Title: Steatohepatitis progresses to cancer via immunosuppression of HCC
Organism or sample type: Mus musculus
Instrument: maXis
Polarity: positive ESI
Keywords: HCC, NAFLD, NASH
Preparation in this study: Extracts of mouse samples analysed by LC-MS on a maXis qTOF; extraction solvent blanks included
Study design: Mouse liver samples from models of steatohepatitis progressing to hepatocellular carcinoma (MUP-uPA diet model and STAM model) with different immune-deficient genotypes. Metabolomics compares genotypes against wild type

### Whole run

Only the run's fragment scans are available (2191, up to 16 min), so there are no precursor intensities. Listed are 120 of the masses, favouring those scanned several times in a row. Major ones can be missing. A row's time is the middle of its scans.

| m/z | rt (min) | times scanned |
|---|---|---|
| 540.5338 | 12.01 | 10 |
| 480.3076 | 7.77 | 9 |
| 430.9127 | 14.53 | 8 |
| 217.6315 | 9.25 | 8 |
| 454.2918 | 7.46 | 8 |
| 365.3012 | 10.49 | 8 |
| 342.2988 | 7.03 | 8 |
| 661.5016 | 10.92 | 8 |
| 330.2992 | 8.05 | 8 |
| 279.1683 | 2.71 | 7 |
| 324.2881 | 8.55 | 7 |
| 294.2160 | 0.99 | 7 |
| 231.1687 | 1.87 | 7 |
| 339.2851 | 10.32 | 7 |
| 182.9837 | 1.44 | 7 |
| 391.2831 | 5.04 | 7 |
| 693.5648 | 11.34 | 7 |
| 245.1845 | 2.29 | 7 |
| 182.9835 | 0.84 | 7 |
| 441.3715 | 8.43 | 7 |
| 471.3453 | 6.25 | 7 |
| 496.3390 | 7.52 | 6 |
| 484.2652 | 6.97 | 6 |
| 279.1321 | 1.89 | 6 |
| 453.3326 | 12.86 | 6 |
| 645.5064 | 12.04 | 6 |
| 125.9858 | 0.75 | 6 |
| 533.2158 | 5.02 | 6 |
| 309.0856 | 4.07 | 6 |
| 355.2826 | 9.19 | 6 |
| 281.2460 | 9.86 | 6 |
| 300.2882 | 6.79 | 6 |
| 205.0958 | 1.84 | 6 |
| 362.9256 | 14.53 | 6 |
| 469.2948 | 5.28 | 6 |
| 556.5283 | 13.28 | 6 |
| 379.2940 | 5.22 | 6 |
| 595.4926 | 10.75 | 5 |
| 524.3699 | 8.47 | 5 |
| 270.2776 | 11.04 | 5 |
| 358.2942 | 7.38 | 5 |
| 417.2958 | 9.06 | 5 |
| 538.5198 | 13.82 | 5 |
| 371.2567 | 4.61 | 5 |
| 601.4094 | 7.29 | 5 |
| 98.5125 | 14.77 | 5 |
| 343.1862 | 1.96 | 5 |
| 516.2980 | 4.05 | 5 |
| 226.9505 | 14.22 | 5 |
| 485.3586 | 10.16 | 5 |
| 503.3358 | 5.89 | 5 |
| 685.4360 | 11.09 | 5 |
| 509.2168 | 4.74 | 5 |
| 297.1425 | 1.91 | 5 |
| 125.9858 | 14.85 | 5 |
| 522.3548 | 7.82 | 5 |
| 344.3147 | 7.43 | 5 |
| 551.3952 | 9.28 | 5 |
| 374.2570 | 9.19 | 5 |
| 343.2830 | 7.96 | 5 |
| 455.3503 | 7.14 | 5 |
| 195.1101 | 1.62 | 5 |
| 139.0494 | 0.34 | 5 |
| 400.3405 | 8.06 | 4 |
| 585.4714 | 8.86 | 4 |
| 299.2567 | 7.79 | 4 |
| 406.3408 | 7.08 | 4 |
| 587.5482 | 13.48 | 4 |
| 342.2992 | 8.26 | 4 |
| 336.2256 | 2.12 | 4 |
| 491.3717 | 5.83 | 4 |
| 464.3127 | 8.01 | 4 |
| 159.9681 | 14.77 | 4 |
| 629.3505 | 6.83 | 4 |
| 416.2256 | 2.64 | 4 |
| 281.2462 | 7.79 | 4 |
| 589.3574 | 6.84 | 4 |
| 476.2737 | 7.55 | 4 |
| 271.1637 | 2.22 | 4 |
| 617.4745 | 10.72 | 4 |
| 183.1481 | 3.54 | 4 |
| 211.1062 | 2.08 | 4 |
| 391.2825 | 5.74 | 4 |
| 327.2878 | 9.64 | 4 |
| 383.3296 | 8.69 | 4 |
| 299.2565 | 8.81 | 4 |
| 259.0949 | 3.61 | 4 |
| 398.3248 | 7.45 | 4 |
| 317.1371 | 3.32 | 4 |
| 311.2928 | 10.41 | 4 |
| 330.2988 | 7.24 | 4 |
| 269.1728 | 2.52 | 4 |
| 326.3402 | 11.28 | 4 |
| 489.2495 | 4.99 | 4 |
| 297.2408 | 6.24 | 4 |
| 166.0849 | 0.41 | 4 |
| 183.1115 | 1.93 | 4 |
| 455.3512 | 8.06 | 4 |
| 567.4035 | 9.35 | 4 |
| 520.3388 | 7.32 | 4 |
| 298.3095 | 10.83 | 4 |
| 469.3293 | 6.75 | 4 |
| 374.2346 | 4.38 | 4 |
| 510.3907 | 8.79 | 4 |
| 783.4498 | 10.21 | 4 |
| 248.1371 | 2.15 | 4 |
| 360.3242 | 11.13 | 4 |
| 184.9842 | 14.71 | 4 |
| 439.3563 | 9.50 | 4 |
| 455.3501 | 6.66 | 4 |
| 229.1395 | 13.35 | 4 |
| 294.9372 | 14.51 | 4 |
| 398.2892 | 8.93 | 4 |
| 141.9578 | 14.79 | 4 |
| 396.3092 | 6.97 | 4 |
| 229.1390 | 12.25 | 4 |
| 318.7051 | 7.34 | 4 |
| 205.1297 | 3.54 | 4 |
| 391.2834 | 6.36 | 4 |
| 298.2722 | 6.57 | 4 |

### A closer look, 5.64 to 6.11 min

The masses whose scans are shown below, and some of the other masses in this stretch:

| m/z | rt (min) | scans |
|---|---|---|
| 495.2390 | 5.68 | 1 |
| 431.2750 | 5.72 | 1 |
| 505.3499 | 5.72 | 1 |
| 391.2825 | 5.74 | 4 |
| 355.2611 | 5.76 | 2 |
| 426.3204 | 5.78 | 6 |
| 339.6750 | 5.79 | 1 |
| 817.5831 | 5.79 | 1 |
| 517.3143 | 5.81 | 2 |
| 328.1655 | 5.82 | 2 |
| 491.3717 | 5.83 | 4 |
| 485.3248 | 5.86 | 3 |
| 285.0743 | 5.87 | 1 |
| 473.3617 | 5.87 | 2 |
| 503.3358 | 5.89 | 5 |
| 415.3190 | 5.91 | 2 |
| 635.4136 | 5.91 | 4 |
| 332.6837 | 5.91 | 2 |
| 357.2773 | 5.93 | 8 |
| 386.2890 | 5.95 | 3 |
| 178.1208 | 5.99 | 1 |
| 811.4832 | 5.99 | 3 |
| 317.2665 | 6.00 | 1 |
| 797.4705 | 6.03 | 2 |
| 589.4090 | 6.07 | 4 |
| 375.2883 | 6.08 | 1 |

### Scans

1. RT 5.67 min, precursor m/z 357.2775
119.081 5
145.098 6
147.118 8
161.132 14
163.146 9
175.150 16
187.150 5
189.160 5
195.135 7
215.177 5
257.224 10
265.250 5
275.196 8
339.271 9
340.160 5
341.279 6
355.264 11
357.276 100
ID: Ion formula probably C24H37O2+.

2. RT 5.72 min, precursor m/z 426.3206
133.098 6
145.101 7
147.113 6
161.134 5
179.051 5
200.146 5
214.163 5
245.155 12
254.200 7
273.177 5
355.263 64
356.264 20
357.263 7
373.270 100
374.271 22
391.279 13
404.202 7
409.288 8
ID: C24H44NO5+; most likely C24H40O5 as [M+NH4]+. No structure assigned. Estimated probability 0.83. Class: Steroids and steroid derivatives. This scan alone may not settle the call.
Chance of each structure for C24H40O5 [M+NH4]+: cholic acid, CC(CCC(=O)O)C1CCC2C3C(O)CC4CC(O)CCC4(C)C3CC(O)C12C, p=0.09; 1,3,12-Trihydroxycholan-24-oic acid, CC(CCC(=O)O)C1CCC2C3CCC4CC(O)CC(O)C4(C)C3CC(O)C12C, p=0.05; 1beta,3alpha,7alpha-Trihydroxy-5beta-cholan-24-oic Acid, CC(CCC(=O)O)C1CCC2C3C(O)CC4CC(O)CC(O)C4(C)C3CCC12C, p=0.04; avicholic acid, CC(CCC(=O)O)C1C(O)CC2C3C(O)CC4CC(O)CCC4(C)C3CCC21C, p=0.03; not listed, p=0.79
Peaks: 391.279: C24H39O4+; 373.270: C24H37O3+; 357.263: C20H37O5+; 355.263: C24H35O2+; 145.101: C11H13+

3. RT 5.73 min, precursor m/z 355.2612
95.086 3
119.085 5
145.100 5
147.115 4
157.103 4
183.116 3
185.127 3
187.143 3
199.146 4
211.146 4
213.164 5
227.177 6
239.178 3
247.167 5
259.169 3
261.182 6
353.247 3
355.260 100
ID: Ion formula probably C24H35O2+. May be an in-source fragment. Estimated probability 0.89.
Peaks: 355.260: C24H35O2+ precursor; 261.182: C17H25O2+; 259.169: C17H23O2+; 247.167: C16H23O2+; 239.178: C18H23+; 227.177: C17H23+; 213.164: C16H21+; 211.146: C16H19+; 199.146: C15H19+; 183.116: C14H15+; 147.115: C11H15+; 145.100: C11H13+; 119.085: C9H11+; 95.086: C7H11+

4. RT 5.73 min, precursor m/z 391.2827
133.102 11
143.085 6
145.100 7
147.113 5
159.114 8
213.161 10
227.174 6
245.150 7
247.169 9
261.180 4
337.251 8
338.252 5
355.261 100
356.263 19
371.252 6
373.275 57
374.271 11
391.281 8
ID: Appears at about the same time as scan 2, and together they fit one molecule, C24H40O5, as [M+NH4]+ there and [M+H-H2O]+ here. So this ion is probably C24H39O4+.
Chance of each structure: 3beta-Hydroxy-11-oxo-5beta-cholan-24-oic Acid, CC(CCC(=O)O)C1CCC2C3CCC4CC(O)CCC4(C)C3C(=O)CC12C as [M+H]+, p=0.06; cholic acid, CC(CCC(=O)O)C1CCC2C3C(O)CC4CC(O)CCC4(C)C3CC(O)C12C as [M+H-H2O]+, p=0.04; 3a,7k-chenodeoxy-cholic-acid, CC(CCC(=O)O)C1CCC2C3C(=O)CC4CC(O)CCC4(C)C3CCC12C as [M+H]+, p=0.04; not listed, p=0.86
Peaks: 391.281: C24H39O4+ precursor; 373.275: C24H37O3+; 355.261: C24H35O2+; 337.251: C24H33O+; 247.169: C16H23O2+; 213.161: C16H21+; 145.100: C11H13+; 143.085: C11H11+; 133.102: C10H13+

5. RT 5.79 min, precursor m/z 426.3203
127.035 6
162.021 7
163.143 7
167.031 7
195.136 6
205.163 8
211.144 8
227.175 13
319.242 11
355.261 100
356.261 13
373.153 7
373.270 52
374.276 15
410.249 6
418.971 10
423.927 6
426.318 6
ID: Tentatively cholic acid, CC(CCC(=O)O)C1CCC2C3C(O)CC4CC(O)CCC4(C)C3CC(O)C12C or a related isomer (C24H40O5, [M+NH4]+). Estimated probability 0.68. Class: Steroids and steroid derivatives.
Chance of each structure for C24H40O5 [M+NH4]+: cholic acid, CC(CCC(=O)O)C1CCC2C3C(O)CC4CC(O)CCC4(C)C3CC(O)C12C, p=0.10; 1,3,12-Trihydroxycholan-24-oic acid, CC(CCC(=O)O)C1CCC2C3CCC4CC(O)CC(O)C4(C)C3CC(O)C12C, p=0.07; avicholic acid, CC(CCC(=O)O)C1C(O)CC2C3C(O)CC4CC(O)CCC4(C)C3CCC21C, p=0.04; 1beta,3alpha,7alpha-Trihydroxy-5beta-cholan-24-oic Acid, CC(CCC(=O)O)C1CCC2C3C(O)CC4CC(O)CC(O)C4(C)C3CCC12C, p=0.04; not listed, p=0.75
Peaks: 426.318: C24H44NO5+ precursor; 373.270: C24H37O3+; 355.261: C24H35O2+; 195.136: C12H19O2+

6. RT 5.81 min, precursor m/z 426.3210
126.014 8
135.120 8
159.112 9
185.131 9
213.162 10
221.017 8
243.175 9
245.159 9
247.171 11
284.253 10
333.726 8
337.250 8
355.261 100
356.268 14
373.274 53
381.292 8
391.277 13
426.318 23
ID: Tentatively cholic acid, CC(CCC(=O)O)C1CCC2C3C(O)CC4CC(O)CCC4(C)C3CC(O)C12C or a related isomer (C24H40O5, [M+NH4]+). Estimated probability 0.68.
Chance of each structure for C24H40O5 [M+NH4]+: cholic acid, CC(CCC(=O)O)C1CCC2C3C(O)CC4CC(O)CCC4(C)C3CC(O)C12C, p=0.10; 1beta,3alpha,7alpha-Trihydroxy-5beta-cholan-24-oic Acid, CC(CCC(=O)O)C1CCC2C3C(O)CC4CC(O)CC(O)C4(C)C3CCC12C, p=0.08; 1,3,12-Trihydroxycholan-24-oic acid, CC(CCC(=O)O)C1CCC2C3CCC4CC(O)CC(O)C4(C)C3CC(O)C12C, p=0.07; avicholic acid, CC(CCC(=O)O)C1C(O)CC2C3C(O)CC4CC(O)CCC4(C)C3CCC21C, p=0.06; CC(CCC(=O)O)C1CCC2C3C(O)CC4CCC(O)CC4(C)C3CC(O)C12C, p=0.03; not listed, p=0.66
Peaks: 426.318: C24H44NO5+ precursor; 373.274: C24H37O3+; 355.261: C24H35O2+; 337.250: C24H33O+; 213.162: C16H21+; 185.131: C14H17+

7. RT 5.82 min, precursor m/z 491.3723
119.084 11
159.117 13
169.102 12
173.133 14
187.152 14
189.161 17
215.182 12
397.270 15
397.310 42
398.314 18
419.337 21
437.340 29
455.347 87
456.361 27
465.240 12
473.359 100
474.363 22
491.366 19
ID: C30H51O5+; most likely C30H50O5 as [M+H]+. No structure assigned. Estimated probability 0.85.
Peaks: 491.366: C30H51O5+ precursor; 473.359: C30H49O4+; 455.347: C30H47O3+; 437.340: C30H45O2+; 397.310: C27H41O2+; 189.161: C14H21+; 173.133: C13H17+; 169.102: C13H13+; 159.117: C12H15+; 119.084: C9H11+

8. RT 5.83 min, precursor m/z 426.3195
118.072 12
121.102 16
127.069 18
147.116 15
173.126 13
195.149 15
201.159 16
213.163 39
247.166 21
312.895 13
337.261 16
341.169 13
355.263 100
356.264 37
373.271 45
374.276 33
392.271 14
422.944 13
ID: Likely cholic acid, CC(CCC(=O)O)C1CCC2C3C(O)CC4CC(O)CCC4(C)C3CC(O)C12C or a close isomer (C24H40O5, [M+NH4]+). Estimated probability 0.78. Class: Steroids and steroid derivatives.
Chance of each structure for C24H40O5 [M+NH4]+: cholic acid, CC(CCC(=O)O)C1CCC2C3C(O)CC4CC(O)CCC4(C)C3CC(O)C12C, p=0.10; CC(C(=O)O)C(C)C1CCC2C3C(O)CC4CC(O)CCC4(C)C3CC(O)C12C, p=0.08; 1,3,12-Trihydroxycholan-24-oic acid, CC(CCC(=O)O)C1CCC2C3CCC4CC(O)CC(O)C4(C)C3CC(O)C12C, p=0.06; 1beta,3alpha,7alpha-Trihydroxy-5beta-cholan-24-oic Acid, CC(CCC(=O)O)C1CCC2C3C(O)CC4CC(O)CC(O)C4(C)C3CCC12C, p=0.05; not listed, p=0.71
Peaks: 373.271: C24H37O3+; 355.263: C24H35O2+; 213.163: C16H21+; 147.116: C11H15+; 121.102: C9H13+

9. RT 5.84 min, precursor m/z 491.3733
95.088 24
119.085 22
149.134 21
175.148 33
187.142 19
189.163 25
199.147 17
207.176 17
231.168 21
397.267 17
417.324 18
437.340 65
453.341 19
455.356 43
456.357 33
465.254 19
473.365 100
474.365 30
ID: Mass differences fit H2O to 473.365, 3 H2O to 437.340.

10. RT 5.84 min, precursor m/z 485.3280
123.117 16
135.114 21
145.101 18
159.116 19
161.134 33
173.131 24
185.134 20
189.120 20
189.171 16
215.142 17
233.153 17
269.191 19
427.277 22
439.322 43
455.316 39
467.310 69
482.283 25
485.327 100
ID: Composition C30H45O5+; not identified further. This scan alone may not settle the call. Estimated probability 0.96.
Peaks: 485.327: C30H45O5+ precursor; 467.310: C30H43O4+; 455.316: C29H43O4+; 439.322: C29H43O3+; 269.191: C19H25O+; 233.153: C15H21O2+; 215.142: C15H19O+; 173.131: C13H17+; 159.116: C12H15+; 145.101: C11H13+; 123.117: C9H15+

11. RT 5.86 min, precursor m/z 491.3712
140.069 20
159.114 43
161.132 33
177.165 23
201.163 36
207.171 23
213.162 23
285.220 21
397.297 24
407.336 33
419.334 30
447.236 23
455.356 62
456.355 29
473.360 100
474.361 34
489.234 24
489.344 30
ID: Composition C30H51O5+; not identified further.

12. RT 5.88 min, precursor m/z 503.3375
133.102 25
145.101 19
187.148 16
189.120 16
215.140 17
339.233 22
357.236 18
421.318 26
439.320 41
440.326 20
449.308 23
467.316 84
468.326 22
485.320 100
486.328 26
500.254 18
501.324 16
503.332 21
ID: Ion formula probably C30H47O6+. Estimated probability 0.67.
Peaks: 503.332: C30H47O6+ precursor; 485.320: C30H45O5+; 467.316: C30H43O4+; 439.320: C29H43O3+; 339.233: C23H31O2+; 187.148: C14H19+; 145.101: C11H13+; 133.102: C10H13+

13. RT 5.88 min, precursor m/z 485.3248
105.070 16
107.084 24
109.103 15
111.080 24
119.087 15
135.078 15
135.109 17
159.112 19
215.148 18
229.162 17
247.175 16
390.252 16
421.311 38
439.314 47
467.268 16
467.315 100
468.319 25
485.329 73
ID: Composition C30H45O5+; not identified further.

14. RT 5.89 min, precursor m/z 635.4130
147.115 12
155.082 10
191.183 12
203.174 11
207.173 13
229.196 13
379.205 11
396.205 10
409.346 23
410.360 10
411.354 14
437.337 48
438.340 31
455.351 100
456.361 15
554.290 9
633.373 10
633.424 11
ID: Ion formula probably C36H59O9+. Estimated probability 0.83.
Chance of each structure for C36H58O9 [M+H]+: Hederoside B, CC1(C)CCC2(C(=O)O)CCC3(C)C(=CCC4C5(C)CCC(OC6OC(CO)C(O)C(O)C6O)C(C)(CO)C5CCC43C)C2C1, p=0.07; hederagenin 28-O-glucopyranosyl ester, CC1(C)CCC2(C(=O)OC3OC(CO)C(O)C(O)C3O)CCC3(C)C(=CCC4C5(C)CCC(O)C(C)(CO)C5CCC43C)C2C1, p=0.06; not listed, p=0.87
Peaks: 455.351: C30H47O3+; 437.337: C30H45O2+; 409.346: C29H45O+; 229.196: C17H25+; 207.173: C14H23O+; 147.115: C11H15+

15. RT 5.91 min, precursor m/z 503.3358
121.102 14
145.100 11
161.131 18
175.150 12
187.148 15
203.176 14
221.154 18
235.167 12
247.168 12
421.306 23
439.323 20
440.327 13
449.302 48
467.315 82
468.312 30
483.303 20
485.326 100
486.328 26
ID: C30H47O6+; most likely C30H46O6 as [M+H]+. No structure assigned. Estimated probability 0.86. Class: Prenol lipids.
Peaks: 485.326: C30H45O5+; 467.315: C30H43O4+; 449.302: C30H41O3+; 439.323: C29H43O3+; 421.306: C29H41O2+; 247.168: C16H23O2+; 235.167: C15H23O2+; 221.154: C14H21O2+; 187.148: C14H19+; 161.131: C12H17+; 145.100: C11H13+

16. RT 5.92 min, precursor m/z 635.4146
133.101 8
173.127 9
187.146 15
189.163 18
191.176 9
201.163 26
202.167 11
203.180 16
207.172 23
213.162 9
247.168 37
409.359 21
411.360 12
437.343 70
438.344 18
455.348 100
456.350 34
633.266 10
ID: Ion formula probably C36H59O9+. Estimated probability 0.79. Class: Prenol lipids.
Chance of each structure for C36H58O9 [M+H]+: Hederoside B, CC1(C)CCC2(C(=O)O)CCC3(C)C(=CCC4C5(C)CCC(OC6OC(CO)C(O)C(O)C6O)C(C)(CO)C5CCC43C)C2C1, p=0.43; not listed, p=0.57
Peaks: 455.348: C30H47O3+; 411.360: C29H47O+; 247.168: C16H23O2+; 213.162: C16H21+; 207.172: C14H23O+; 203.180: C15H23+; 201.163: C15H21+; 189.163: C14H21+; 187.146: C14H19+; 133.101: C10H13+

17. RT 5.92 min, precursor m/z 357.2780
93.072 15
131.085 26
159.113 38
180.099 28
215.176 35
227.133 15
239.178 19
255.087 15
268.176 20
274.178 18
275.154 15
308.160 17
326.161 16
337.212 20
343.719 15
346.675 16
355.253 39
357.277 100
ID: Composition C24H37O2+; not identified further. This scan alone may not settle the call. Much of the strong signal is not assigned to this ion.

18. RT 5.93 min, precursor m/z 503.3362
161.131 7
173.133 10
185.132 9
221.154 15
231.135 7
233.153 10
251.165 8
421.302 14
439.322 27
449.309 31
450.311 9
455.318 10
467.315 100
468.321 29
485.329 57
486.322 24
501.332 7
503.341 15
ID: Ion formula probably C30H47O6+. Estimated probability 0.88.
Peaks: 467.315: C30H43O4+; 455.318: C29H43O4+; 439.322: C29H43O3+; 251.165: C15H23O3+; 233.153: C15H21O2+; 231.135: C15H19O2+; 221.154: C14H21O2+; 185.132: C14H17+; 173.133: C13H17+; 161.131: C12H17+

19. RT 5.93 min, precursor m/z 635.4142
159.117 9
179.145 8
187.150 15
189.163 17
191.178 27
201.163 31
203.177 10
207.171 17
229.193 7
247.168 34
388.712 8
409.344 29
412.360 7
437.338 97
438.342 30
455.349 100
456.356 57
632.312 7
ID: C36H59O9+; most likely C36H58O9 as [M+H]+. No structure assigned. Estimated probability 0.80.
Chance of each structure for C36H58O9 [M+H]+: Hederoside B, CC1(C)CCC2(C(=O)O)CCC3(C)C(=CCC4C5(C)CCC(OC6OC(CO)C(O)C(O)C6O)C(C)(CO)C5CCC43C)C2C1, p=0.22; hederagenin 28-O-glucopyranosyl ester, CC1(C)CCC2(C(=O)OC3OC(CO)C(O)C(O)C3O)CCC3(C)C(=CCC4C5(C)CCC(O)C(C)(CO)C5CCC43C)C2C1, p=0.07; not listed, p=0.71
Peaks: 455.349: C30H47O3+; 437.338: C30H45O2+; 409.344: C29H45O+; 247.168: C16H23O2+; 229.193: C17H25+; 203.177: C15H23+; 201.163: C15H21+; 191.178: C14H23+; 189.163: C14H21+; 159.117: C12H15+

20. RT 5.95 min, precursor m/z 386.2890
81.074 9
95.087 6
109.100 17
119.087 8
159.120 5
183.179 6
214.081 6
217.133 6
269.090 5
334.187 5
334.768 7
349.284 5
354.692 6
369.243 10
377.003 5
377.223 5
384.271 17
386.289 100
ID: Ion formula probably C21H40NO5+.

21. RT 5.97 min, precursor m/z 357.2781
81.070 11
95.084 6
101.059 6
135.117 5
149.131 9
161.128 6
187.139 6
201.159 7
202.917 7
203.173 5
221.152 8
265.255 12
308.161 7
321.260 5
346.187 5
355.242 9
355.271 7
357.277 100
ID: Ion formula probably C24H37O2+.

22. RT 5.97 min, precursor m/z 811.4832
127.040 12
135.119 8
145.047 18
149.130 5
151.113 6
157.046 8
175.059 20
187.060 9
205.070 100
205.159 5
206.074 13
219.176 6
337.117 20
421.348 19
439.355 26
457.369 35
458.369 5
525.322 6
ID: C43H71O14+; most likely C43H70O14 as [M+H]+. No structure assigned. Estimated probability 0.89. Class: Prenol lipids.
Peaks: 525.322: C25H49O11+; 457.369: C30H49O3+; 439.355: C30H47O2+; 205.159: C14H21O+; 205.070: C8H13O6+; 187.060: C8H11O5+; 175.059: C7H11O5+

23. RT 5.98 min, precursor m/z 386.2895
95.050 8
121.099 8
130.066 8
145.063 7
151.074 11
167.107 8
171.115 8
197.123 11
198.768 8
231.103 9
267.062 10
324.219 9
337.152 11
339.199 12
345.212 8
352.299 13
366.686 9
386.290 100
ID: Ion formula probably C21H40NO5+. This scan alone may not settle the call.

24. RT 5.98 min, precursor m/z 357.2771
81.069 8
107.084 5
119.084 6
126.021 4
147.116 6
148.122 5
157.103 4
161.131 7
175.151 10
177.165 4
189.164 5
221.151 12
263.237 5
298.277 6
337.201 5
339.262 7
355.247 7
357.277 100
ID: Ion formula probably C24H37O2+.

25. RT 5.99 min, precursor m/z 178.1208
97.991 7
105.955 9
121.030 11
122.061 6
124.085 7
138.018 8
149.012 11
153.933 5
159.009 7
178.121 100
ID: Ion formula probably C11H16NO+. This scan alone may not settle the call.

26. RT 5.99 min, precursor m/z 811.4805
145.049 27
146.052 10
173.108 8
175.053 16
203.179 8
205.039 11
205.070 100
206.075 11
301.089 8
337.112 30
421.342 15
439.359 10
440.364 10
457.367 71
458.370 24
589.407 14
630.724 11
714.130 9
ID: Ion formula probably C43H71O14+. Estimated probability 0.82.
Peaks: 589.407: C35H57O7+; 457.367: C30H49O3+; 439.359: C30H47O2+; 421.342: C30H45O+; 337.112: C13H21O10+; 301.089: C13H17O8+; 205.070: C8H13O6+; 203.179: C15H23+; 145.049: C6H9O4+

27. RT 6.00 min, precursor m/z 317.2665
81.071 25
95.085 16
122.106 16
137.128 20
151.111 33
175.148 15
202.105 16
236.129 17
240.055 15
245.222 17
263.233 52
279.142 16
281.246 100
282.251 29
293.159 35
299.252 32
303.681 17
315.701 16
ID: Ion formula probably C18H37O4+. Much of the strong signal is not assigned to this ion.

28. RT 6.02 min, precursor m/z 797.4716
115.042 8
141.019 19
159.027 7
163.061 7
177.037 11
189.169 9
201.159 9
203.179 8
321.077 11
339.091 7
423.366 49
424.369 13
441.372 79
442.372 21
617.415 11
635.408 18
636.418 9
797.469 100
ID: Tentatively Soyasaponin III, CC1(C)CC(O)C2(C)CCC3(C)C(=CCC4C5(C)CCC(OC6OC(C(=O)O)C(O)C(O)C6OC6OC(CO)C(O)C(O)C6O)C(C)(CO)C5CCC43C)C2C1 or a related isomer (C42H68O14, [M+H]+). This scan alone may not settle the call. Estimated probability 0.51.
Chance of each structure for C42H68O14 [M+H]+: Soyasaponin III, CC1(C)CC(O)C2(C)CCC3(C)C(=CCC4C5(C)CCC(OC6OC(C(=O)O)C(O)C(O)C6OC6OC(CO)C(O)C(O)C6O)C(C)(CO)C5CCC43C)C2C1, p=0.34; CC1(C)CC2C3=CCC4C5(C)CCC(OC6OC(C(=O)O)C(O)C(O)C6OC6OC(CO)C(O)C(O)C6O)C(C)(CO)C5CCC4(C)C3(C)CCC2(C)CC1O, p=0.12; not listed, p=0.54
Peaks: 797.469: C42H69O14+ precursor; 635.408: C36H59O9+; 617.415: C40H57O5+; 441.372: C30H49O2+; 339.091: C12H19O11+; 203.179: C15H23+; 163.061: C6H11O5+; 159.027: C6H7O5+; 141.019: C6H5O4+

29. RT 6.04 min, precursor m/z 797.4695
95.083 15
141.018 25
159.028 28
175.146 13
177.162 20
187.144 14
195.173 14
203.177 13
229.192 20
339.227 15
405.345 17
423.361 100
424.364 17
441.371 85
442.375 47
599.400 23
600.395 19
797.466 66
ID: Tentatively Soyasaponin III, CC1(C)CC(O)C2(C)CCC3(C)C(=CCC4C5(C)CCC(OC6OC(C(=O)O)C(O)C(O)C6OC6OC(CO)C(O)C(O)C6O)C(C)(CO)C5CCC43C)C2C1 or a related isomer (C42H68O14, [M+H]+). Estimated probability 0.52.
Chance of each structure for C42H68O14 [M+H]+: Soyasaponin III, CC1(C)CC(O)C2(C)CCC3(C)C(=CCC4C5(C)CCC(OC6OC(C(=O)O)C(O)C(O)C6OC6OC(CO)C(O)C(O)C6O)C(C)(CO)C5CCC43C)C2C1, p=0.38; CC1(C)CC2C3=CCC4C5(C)CCC(OC6OC(C(=O)O)C(O)C(O)C6OC6OC(CO)C(O)C(O)C6O)C(C)(CO)C5CCC4(C)C3(C)CCC2(C)CC1O, p=0.13; not listed, p=0.49
Peaks: 797.466: C42H69O14+ precursor; 599.400: C29H59O12+; 441.371: C30H49O2+; 423.361: C30H47O+; 195.173: C13H23O+; 177.162: C13H21+; 175.146: C13H19+; 159.028: C6H7O5+; 141.018: C6H5O4+

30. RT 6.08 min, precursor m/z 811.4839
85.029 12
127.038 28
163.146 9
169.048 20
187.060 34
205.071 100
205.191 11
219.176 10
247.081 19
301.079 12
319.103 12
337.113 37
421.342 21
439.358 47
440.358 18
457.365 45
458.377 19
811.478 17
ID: Ion formula probably C43H71O14+. This scan alone may not settle the call. Estimated probability 0.77.
Peaks: 811.478: C43H71O14+ precursor; 457.365: C30H49O3+; 439.358: C30H47O2+; 421.342: C30H45O+; 337.113: C13H21O10+; 319.103: C13H19O9+; 247.081: C10H15O7+; 205.071: C8H13O6+; 187.060: C8H11O5+; 169.048: C8H9O4+; 127.038: C6H7O3+; 85.029: C4H5O2+

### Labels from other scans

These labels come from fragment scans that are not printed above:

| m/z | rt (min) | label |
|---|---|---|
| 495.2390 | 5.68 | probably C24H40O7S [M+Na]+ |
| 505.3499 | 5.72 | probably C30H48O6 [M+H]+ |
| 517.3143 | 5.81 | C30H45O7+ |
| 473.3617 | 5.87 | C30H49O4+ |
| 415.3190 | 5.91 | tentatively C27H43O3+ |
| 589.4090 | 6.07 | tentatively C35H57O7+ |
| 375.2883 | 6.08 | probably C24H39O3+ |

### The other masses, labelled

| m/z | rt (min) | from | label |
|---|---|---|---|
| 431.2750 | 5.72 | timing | probably [M+Na]+ of the molecule that gives 426.3204 (likely cholic acid or an isomer) |
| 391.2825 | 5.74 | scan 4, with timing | probably [M+H-H2O]+ of the molecule that gives 426.3204 (likely cholic acid or an isomer) |
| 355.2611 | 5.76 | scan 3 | tentatively C24H35O2+ |
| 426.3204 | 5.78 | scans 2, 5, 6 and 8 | likely cholic acid or an isomer, C24H40O5 [M+NH4]+ |
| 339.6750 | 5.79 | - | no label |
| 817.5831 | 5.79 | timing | probably [2M+H]+ of the molecule that gives 426.3204 (likely cholic acid or an isomer) |
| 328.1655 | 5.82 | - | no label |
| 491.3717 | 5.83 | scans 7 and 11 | probably C30H50O5 [M+H]+ |
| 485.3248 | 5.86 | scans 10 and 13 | probably C30H45O5+ |
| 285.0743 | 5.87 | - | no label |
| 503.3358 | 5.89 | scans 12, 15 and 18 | probably C30H46O6 [M+H]+ |
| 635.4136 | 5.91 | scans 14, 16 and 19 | probably C36H58O9 [M+H]+ |
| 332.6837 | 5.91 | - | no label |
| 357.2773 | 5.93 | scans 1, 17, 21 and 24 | tentatively C24H37O2+ |
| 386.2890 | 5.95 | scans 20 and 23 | tentatively C21H40NO5+ |
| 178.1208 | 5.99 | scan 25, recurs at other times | tentatively C11H16NO+ (perhaps background, or a peak's tail) |
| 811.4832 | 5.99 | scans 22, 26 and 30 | probably C43H70O14 [M+H]+ |
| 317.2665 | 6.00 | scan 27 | tentatively C18H37O4+ (the spectrum may be mixed) |
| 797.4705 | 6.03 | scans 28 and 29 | tentatively Soyasaponin III or an isomer, C42H68O14 [M+H]+ |

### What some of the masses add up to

- At 5.78 min, 4 masses probably come from one molecule, likely cholic acid or an isomer (C24H40O5): 426.3204 [M+NH4]+, 431.2750 [M+Na]+, 391.2825 [M+H-H2O]+ and 817.5831 [2M+H]+.